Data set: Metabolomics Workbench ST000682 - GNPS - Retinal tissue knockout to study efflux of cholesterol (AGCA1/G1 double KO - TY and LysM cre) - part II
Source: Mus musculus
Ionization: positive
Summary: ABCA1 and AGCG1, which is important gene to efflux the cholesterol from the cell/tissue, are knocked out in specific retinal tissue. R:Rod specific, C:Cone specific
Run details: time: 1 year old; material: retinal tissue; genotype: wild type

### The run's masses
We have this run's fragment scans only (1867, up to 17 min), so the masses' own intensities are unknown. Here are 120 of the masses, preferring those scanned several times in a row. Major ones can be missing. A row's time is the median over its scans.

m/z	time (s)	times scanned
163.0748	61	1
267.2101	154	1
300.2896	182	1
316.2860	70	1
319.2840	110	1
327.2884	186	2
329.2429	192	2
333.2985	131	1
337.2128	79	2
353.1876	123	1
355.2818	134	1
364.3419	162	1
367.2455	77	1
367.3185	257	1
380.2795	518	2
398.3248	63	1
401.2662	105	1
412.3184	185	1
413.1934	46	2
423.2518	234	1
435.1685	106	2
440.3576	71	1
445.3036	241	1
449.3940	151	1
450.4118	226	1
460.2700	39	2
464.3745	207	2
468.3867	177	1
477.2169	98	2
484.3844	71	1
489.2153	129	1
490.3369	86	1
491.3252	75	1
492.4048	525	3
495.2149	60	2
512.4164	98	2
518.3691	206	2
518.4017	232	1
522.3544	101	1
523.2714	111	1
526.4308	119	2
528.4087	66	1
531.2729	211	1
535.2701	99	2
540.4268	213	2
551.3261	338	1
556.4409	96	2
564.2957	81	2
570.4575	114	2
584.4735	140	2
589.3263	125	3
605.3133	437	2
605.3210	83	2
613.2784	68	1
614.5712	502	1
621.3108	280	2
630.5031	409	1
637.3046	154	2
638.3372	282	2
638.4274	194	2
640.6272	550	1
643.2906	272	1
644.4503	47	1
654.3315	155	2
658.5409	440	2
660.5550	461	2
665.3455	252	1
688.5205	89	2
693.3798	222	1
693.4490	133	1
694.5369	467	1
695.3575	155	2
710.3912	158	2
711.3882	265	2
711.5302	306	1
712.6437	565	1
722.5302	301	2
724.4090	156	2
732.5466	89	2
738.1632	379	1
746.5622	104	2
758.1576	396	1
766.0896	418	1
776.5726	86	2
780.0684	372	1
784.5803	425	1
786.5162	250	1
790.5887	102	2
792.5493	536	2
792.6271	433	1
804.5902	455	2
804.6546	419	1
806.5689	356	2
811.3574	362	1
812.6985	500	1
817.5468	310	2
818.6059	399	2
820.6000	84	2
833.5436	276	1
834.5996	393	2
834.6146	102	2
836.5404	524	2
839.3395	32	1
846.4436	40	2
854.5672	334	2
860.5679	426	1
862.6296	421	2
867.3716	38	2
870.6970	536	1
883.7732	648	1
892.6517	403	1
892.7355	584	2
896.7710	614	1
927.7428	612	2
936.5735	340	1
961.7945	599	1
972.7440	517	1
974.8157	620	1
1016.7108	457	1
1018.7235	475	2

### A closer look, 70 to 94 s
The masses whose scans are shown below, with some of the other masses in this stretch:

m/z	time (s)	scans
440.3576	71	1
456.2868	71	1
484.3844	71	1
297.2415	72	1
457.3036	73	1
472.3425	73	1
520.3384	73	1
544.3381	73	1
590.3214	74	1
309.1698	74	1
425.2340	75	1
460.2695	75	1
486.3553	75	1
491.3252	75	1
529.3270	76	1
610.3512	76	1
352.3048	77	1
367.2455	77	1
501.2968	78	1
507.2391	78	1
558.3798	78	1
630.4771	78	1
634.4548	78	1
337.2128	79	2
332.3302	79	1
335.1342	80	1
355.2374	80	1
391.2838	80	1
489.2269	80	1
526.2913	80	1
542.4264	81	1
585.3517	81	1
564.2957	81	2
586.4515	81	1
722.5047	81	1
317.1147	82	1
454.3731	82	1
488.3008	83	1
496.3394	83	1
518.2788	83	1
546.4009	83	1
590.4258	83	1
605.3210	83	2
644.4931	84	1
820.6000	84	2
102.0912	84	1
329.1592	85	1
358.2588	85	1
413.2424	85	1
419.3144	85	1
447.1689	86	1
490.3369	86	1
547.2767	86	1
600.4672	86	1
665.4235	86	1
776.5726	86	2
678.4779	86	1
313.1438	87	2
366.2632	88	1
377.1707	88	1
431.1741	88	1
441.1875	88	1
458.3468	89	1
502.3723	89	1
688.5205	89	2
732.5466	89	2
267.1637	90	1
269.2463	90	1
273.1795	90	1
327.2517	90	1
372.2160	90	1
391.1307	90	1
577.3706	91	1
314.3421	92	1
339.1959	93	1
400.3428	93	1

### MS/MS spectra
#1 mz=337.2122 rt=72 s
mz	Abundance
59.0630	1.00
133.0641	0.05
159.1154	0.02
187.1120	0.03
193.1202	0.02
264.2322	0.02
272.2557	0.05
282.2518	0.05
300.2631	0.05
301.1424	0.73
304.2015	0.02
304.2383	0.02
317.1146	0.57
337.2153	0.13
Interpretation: Likely metal adduct ion.

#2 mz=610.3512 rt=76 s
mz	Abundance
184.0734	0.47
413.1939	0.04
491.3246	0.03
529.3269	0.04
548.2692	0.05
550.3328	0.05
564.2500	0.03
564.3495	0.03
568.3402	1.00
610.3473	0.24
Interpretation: Ion formula probably C32H53NO8P+. A better scan would help confirm this.

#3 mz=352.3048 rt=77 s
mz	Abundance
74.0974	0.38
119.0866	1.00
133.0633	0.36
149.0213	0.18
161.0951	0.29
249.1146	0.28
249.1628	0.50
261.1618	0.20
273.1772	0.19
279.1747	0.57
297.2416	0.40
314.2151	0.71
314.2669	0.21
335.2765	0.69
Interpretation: By mass alone: 119.0866 C9H11+, 74.0974 C4H12N+.

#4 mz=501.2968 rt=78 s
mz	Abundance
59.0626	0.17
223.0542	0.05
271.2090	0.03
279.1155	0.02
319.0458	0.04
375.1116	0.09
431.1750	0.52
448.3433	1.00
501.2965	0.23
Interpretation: Ion formula probably C24H47NaO7P+. Another ion of the same compound would help confirm this. Much of the strong signal is not assigned to this ion.

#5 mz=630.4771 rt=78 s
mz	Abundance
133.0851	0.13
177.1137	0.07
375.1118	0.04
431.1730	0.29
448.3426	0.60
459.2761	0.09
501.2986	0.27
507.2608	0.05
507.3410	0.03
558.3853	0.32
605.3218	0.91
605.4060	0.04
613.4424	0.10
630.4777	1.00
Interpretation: Ion formula probably C31H68NO11+. This spectrum alone may not be enough to confirm it. Much of the strong signal is not assigned to this ion.

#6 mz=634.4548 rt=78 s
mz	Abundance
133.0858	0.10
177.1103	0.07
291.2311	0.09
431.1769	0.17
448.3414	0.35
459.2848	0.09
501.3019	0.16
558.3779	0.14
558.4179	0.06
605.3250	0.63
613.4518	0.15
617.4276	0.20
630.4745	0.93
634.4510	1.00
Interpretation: Ion formula probably C33H64NO10+. A better scan would help confirm this. Much of the strong signal is not assigned to this ion.

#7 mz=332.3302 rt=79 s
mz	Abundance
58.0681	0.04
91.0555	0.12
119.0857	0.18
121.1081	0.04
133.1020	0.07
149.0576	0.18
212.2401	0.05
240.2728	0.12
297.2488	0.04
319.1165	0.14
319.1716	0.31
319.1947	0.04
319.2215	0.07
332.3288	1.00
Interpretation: By mass alone: 133.1020 C10H13+, 119.0857 C9H11+.

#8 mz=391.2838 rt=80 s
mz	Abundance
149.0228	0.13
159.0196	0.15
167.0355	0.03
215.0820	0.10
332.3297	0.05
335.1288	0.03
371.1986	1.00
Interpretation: Ion formula probably C24H39O4+. A better scan would help confirm this. Much of the strong signal is not assigned to this ion.

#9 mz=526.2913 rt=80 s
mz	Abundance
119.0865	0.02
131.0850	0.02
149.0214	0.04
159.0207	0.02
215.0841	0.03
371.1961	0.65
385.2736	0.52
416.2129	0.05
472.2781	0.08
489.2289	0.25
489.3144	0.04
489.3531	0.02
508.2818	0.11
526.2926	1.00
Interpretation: lysophosphatidylethanolamine; LPE 22:6; C27H44NO7P; [M+H]+.

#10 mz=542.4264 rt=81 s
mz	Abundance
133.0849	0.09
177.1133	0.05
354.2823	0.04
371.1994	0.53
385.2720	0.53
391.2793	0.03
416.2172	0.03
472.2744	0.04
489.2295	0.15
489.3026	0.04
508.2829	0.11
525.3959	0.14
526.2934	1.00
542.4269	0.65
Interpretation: Ion formula probably C27H60NO9+. This spectrum alone may not be enough to confirm it. Much of the strong signal is not assigned to this ion.

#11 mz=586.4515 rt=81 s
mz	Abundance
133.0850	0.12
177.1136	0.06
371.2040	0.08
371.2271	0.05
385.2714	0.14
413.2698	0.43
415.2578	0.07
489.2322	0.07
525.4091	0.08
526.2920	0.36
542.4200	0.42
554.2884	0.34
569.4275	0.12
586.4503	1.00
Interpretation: Ion formula probably C29H64NO10+. A better scan would help confirm this.

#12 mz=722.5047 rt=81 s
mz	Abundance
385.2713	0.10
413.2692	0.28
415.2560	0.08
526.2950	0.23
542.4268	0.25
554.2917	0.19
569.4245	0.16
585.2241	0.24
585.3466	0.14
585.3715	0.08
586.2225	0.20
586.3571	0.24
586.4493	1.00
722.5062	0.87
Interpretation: Ion formula probably C37H72NO12+. A better scan would help confirm this.

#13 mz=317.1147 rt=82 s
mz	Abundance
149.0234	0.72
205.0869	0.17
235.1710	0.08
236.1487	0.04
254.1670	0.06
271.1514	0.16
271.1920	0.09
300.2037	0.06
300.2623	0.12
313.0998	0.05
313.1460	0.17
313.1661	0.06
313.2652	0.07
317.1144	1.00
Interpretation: Likely Dibutyl phthalate, CCCCOC(=O)c1ccccc1C(=O)OCCCC or a close isomer (C16H22O4, [M+K]+). Class: Benzene and substituted derivatives. A better scan would help confirm this.

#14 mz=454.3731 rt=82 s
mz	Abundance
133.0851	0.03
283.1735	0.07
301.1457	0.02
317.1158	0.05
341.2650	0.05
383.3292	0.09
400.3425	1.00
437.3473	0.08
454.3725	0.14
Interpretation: Ion formula probably C23H52NO7+.

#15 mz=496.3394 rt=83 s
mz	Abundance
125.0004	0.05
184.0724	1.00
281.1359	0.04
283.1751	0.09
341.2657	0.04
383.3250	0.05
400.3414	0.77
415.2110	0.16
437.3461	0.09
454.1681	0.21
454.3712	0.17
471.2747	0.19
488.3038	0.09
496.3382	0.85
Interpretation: Ion formula C24H51NO7P+; adduct and structure open. A better scan would help confirm this.

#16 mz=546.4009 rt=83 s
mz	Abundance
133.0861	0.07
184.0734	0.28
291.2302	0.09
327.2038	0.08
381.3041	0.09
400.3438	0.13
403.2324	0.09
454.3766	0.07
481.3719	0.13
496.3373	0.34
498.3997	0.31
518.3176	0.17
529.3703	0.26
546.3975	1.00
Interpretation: Mass differences fit CH4S to 498.3997, C6H10O4 to 400.3438.

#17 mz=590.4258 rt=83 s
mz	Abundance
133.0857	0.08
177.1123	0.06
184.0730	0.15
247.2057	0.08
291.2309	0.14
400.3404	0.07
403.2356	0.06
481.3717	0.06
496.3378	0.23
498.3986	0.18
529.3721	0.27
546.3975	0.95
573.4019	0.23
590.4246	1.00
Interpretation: Fragments: 573.4019 C31H57O9+, 546.3975 C29H56NO8+, 529.3721 C29H53O8+, 400.3404 C23H46NO4+, 291.2309 C19H31O2+, 247.2057 C17H27O+. Ion formula probably C31H60NO9+.

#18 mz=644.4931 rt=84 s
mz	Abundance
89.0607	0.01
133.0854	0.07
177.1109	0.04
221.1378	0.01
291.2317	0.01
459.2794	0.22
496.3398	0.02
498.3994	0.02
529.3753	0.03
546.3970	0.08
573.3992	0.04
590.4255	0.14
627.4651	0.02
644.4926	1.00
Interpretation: Peaks explained: 627.4651 C32H67O11+, 459.2794 C20H43O11+, 133.0854 C6H13O3+. [M+NH4]+ of C32H66O11; a weak lead is CCCCCCCCCCCCOCCOCCOCCOCCOCCOCCOCCOCCOCCOCCO or something close to it.

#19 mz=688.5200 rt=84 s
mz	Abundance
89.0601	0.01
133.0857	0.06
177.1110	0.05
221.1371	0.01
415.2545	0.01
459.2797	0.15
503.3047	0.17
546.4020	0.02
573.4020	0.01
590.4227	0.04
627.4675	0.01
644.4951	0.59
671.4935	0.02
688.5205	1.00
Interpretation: Ion formula probably C34H74NO12+. A better scan would help confirm this.

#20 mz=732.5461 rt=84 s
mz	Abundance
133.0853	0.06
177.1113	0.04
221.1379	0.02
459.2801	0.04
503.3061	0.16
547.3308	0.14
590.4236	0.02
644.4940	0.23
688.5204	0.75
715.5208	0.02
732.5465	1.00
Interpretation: Ion formula probably C36H78NO13+. A better scan would help confirm this.

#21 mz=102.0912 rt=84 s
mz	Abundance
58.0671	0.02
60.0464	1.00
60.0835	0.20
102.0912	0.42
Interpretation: Ion formula probably C5H12NO+. Much of the strong signal is not assigned to this ion.

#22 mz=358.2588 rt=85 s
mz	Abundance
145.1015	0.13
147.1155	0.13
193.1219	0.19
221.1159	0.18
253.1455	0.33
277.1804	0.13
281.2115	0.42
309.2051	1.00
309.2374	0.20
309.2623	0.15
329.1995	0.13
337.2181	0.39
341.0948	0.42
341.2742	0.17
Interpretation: Ion formula probably C19H36NO5+.

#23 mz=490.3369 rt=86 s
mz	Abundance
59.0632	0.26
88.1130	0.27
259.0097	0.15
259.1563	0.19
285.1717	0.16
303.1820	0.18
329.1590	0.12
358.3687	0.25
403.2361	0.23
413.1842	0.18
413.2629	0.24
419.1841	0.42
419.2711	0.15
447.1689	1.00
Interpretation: By mass alone: 88.1130 C5H14N+.

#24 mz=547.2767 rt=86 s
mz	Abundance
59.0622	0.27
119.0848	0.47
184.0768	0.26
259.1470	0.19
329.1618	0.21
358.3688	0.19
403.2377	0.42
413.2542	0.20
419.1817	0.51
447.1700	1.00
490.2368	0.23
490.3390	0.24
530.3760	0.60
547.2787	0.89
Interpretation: By mass alone: 119.0848 C9H11+.

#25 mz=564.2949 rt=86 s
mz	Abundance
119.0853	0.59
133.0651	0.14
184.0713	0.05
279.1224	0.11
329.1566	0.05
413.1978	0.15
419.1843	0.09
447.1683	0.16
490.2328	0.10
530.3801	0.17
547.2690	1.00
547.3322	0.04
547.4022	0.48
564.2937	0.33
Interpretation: Mass differences fit NH3 to 547.2690. By mass alone: 119.0853 C9H11+.

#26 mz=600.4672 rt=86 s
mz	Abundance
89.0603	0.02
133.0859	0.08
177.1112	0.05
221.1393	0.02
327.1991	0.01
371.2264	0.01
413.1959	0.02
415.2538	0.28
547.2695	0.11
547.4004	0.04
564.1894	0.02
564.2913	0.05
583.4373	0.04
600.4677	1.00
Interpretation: [M+NH4]+ of C30H62O10; a weak lead is Polidocanol, CCCCCCCCCCCCOCCOCCOCCOCCOCCOCCOCCOCCOCCO or something close to it. Class: Organooxygen compounds. A better scan would help confirm this.

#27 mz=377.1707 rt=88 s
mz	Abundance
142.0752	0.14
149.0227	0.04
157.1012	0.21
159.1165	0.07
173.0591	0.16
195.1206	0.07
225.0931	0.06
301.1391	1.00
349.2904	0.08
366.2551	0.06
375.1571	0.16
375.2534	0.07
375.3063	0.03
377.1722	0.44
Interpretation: By mass alone: 159.1165 C12H15+, 157.1012 C12H13+.

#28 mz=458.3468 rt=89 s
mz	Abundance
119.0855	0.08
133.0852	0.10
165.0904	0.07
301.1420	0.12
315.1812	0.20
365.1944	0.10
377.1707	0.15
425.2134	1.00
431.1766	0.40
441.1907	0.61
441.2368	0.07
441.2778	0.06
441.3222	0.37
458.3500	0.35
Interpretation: Ion formula C25H48NO6+; adduct and structure open. A better scan would help confirm this. Much of the strong signal is not assigned to this ion.

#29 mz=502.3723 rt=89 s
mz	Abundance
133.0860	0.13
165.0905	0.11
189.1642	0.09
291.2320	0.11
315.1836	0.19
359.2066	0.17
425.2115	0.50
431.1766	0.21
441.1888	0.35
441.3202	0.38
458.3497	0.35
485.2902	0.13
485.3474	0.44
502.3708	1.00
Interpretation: Ion formula probably C27H52NO7+.

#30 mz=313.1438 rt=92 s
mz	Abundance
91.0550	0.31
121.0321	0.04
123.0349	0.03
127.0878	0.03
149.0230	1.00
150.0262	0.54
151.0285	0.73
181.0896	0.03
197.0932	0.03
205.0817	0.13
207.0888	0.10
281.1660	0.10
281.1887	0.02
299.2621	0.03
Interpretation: Likely Benzyl butyl phthalate, CCCCOC(=O)c1ccccc1C(=O)OCc1ccccc1 or a close isomer (C19H20O4, [M+H]+). Much of the strong signal is not assigned to this ion.

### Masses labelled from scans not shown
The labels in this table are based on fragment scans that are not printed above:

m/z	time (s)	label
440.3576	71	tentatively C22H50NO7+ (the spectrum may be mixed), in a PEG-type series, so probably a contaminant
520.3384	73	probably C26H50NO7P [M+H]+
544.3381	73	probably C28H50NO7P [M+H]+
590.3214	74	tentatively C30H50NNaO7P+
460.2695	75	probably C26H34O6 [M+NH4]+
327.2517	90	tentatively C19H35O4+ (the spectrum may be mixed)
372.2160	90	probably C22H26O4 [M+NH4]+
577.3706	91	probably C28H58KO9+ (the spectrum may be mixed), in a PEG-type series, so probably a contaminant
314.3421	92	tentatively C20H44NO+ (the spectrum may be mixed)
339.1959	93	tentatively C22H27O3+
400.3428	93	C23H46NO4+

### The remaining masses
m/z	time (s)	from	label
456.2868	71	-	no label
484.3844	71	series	probably an ethoxylated polymer, in a series 44.026 Da apart in neutral mass
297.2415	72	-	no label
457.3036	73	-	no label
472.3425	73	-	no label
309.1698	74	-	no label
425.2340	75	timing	probably [M+H-H2O]+ of the molecule that gives 460.2695 (C26H34O6)
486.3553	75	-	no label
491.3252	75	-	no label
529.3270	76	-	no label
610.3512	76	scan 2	tentatively C32H53NO8P+
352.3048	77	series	probably an ethoxylated polymer, in a series 44.026 Da apart in neutral mass
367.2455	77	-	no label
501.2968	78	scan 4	tentatively C24H47NaO7P+ (the spectrum may be mixed)
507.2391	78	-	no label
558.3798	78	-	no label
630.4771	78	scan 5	tentatively C31H68NO11+ (the spectrum may be mixed)
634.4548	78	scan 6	tentatively C33H64NO10+ (the spectrum may be mixed), in a PEG-type series, so probably a contaminant
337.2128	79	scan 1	probably a metal adduct ion
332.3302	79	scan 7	no label
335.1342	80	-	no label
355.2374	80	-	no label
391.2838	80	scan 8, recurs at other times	tentatively C24H39O4+ (the spectrum may be mixed) (perhaps background, or a peak's tail)
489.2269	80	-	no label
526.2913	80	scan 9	LPE 22:6, C27H44NO7P [M+H]+
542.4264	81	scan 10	tentatively C27H60NO9+ (the spectrum may be mixed)
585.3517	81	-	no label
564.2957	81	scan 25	no label
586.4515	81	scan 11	tentatively C29H64NO10+
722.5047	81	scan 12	tentatively C37H72NO12+, in a PEG-type series, so probably a contaminant
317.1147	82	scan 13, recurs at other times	likely Dibutyl phthalate or an isomer, C16H22O4 [M+K]+, usually a lab contaminant (perhaps background, or a peak's tail)
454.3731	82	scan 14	tentatively C23H52NO7+
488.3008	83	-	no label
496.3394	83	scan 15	probably C24H51NO7P+
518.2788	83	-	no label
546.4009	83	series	probably an ethoxylated polymer, in a series 44.026 Da apart in neutral mass
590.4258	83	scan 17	tentatively C31H60NO9+, in a PEG-type series, so probably a contaminant
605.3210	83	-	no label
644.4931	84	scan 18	tentatively CCCCCCCCCCCCOCCOCCOCCOCCOCCOCCOCCOCCOCCOCCO or an isomer, C32H66O11 [M+NH4]+, usually a lab contaminant
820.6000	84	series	probably an ethoxylated polymer, in a series 44.026 Da apart in neutral mass
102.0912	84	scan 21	tentatively C5H12NO+ (the spectrum may be mixed)
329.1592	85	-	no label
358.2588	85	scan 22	tentatively C19H36NO5+
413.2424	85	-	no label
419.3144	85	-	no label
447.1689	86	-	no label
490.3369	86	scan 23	no label
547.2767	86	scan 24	no label
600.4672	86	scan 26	tentatively Polidocanol or an isomer, C30H62O10 [M+NH4]+, usually a lab contaminant
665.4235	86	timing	probably [M+K]+ of the molecule that gives 644.4931 (tentatively CCCCCCCCCCCCOCCOCCOCCOCCOCCOCCOCCOCCOCCOCCO or an isomer), usually a lab contaminant
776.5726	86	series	probably an ethoxylated polymer, in a series 44.026 Da apart in neutral mass
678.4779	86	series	probably an ethoxylated polymer, in a series 44.026 Da apart in neutral mass
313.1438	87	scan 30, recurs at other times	likely Benzyl butyl phthalate or an isomer, C19H20O4 [M+H]+ (the spectrum may be mixed), usually a lab contaminant (perhaps background, or a peak's tail)
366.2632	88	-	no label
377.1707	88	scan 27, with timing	probably [M+Na]+ of the molecule that gives 372.2160 (C22H26O4)
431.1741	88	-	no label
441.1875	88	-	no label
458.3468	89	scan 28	probably C25H48NO6+ (the spectrum may be mixed), in a PEG-type series, so probably a contaminant
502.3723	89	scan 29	tentatively C27H52NO7+, in a PEG-type series, so probably a contaminant
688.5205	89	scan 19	tentatively C34H74NO12+, in a PEG-type series, so probably a contaminant
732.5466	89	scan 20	tentatively C36H78NO13+, in a PEG-type series, so probably a contaminant
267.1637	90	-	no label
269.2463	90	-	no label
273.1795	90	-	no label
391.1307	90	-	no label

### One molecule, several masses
- At 75 s, 2 masses probably come from one molecule, C26H34O6: 460.2695 [M+NH4]+ and 425.2340 [M+H-H2O]+.
- At 84 s, 2 masses probably come from one molecule, tentatively CCCCCCCCCCCCOCCOCCOCCOCCOCCOCCOCCOCCOCCOCCO or an isomer (C32H66O11), usually a lab contaminant: 644.4931 [M+NH4]+ and 665.4235 [M+K]+.
- At 90 s, 2 masses probably come from one molecule, C22H26O4: 372.2160 [M+NH4]+ and 377.1707 [M+Na]+.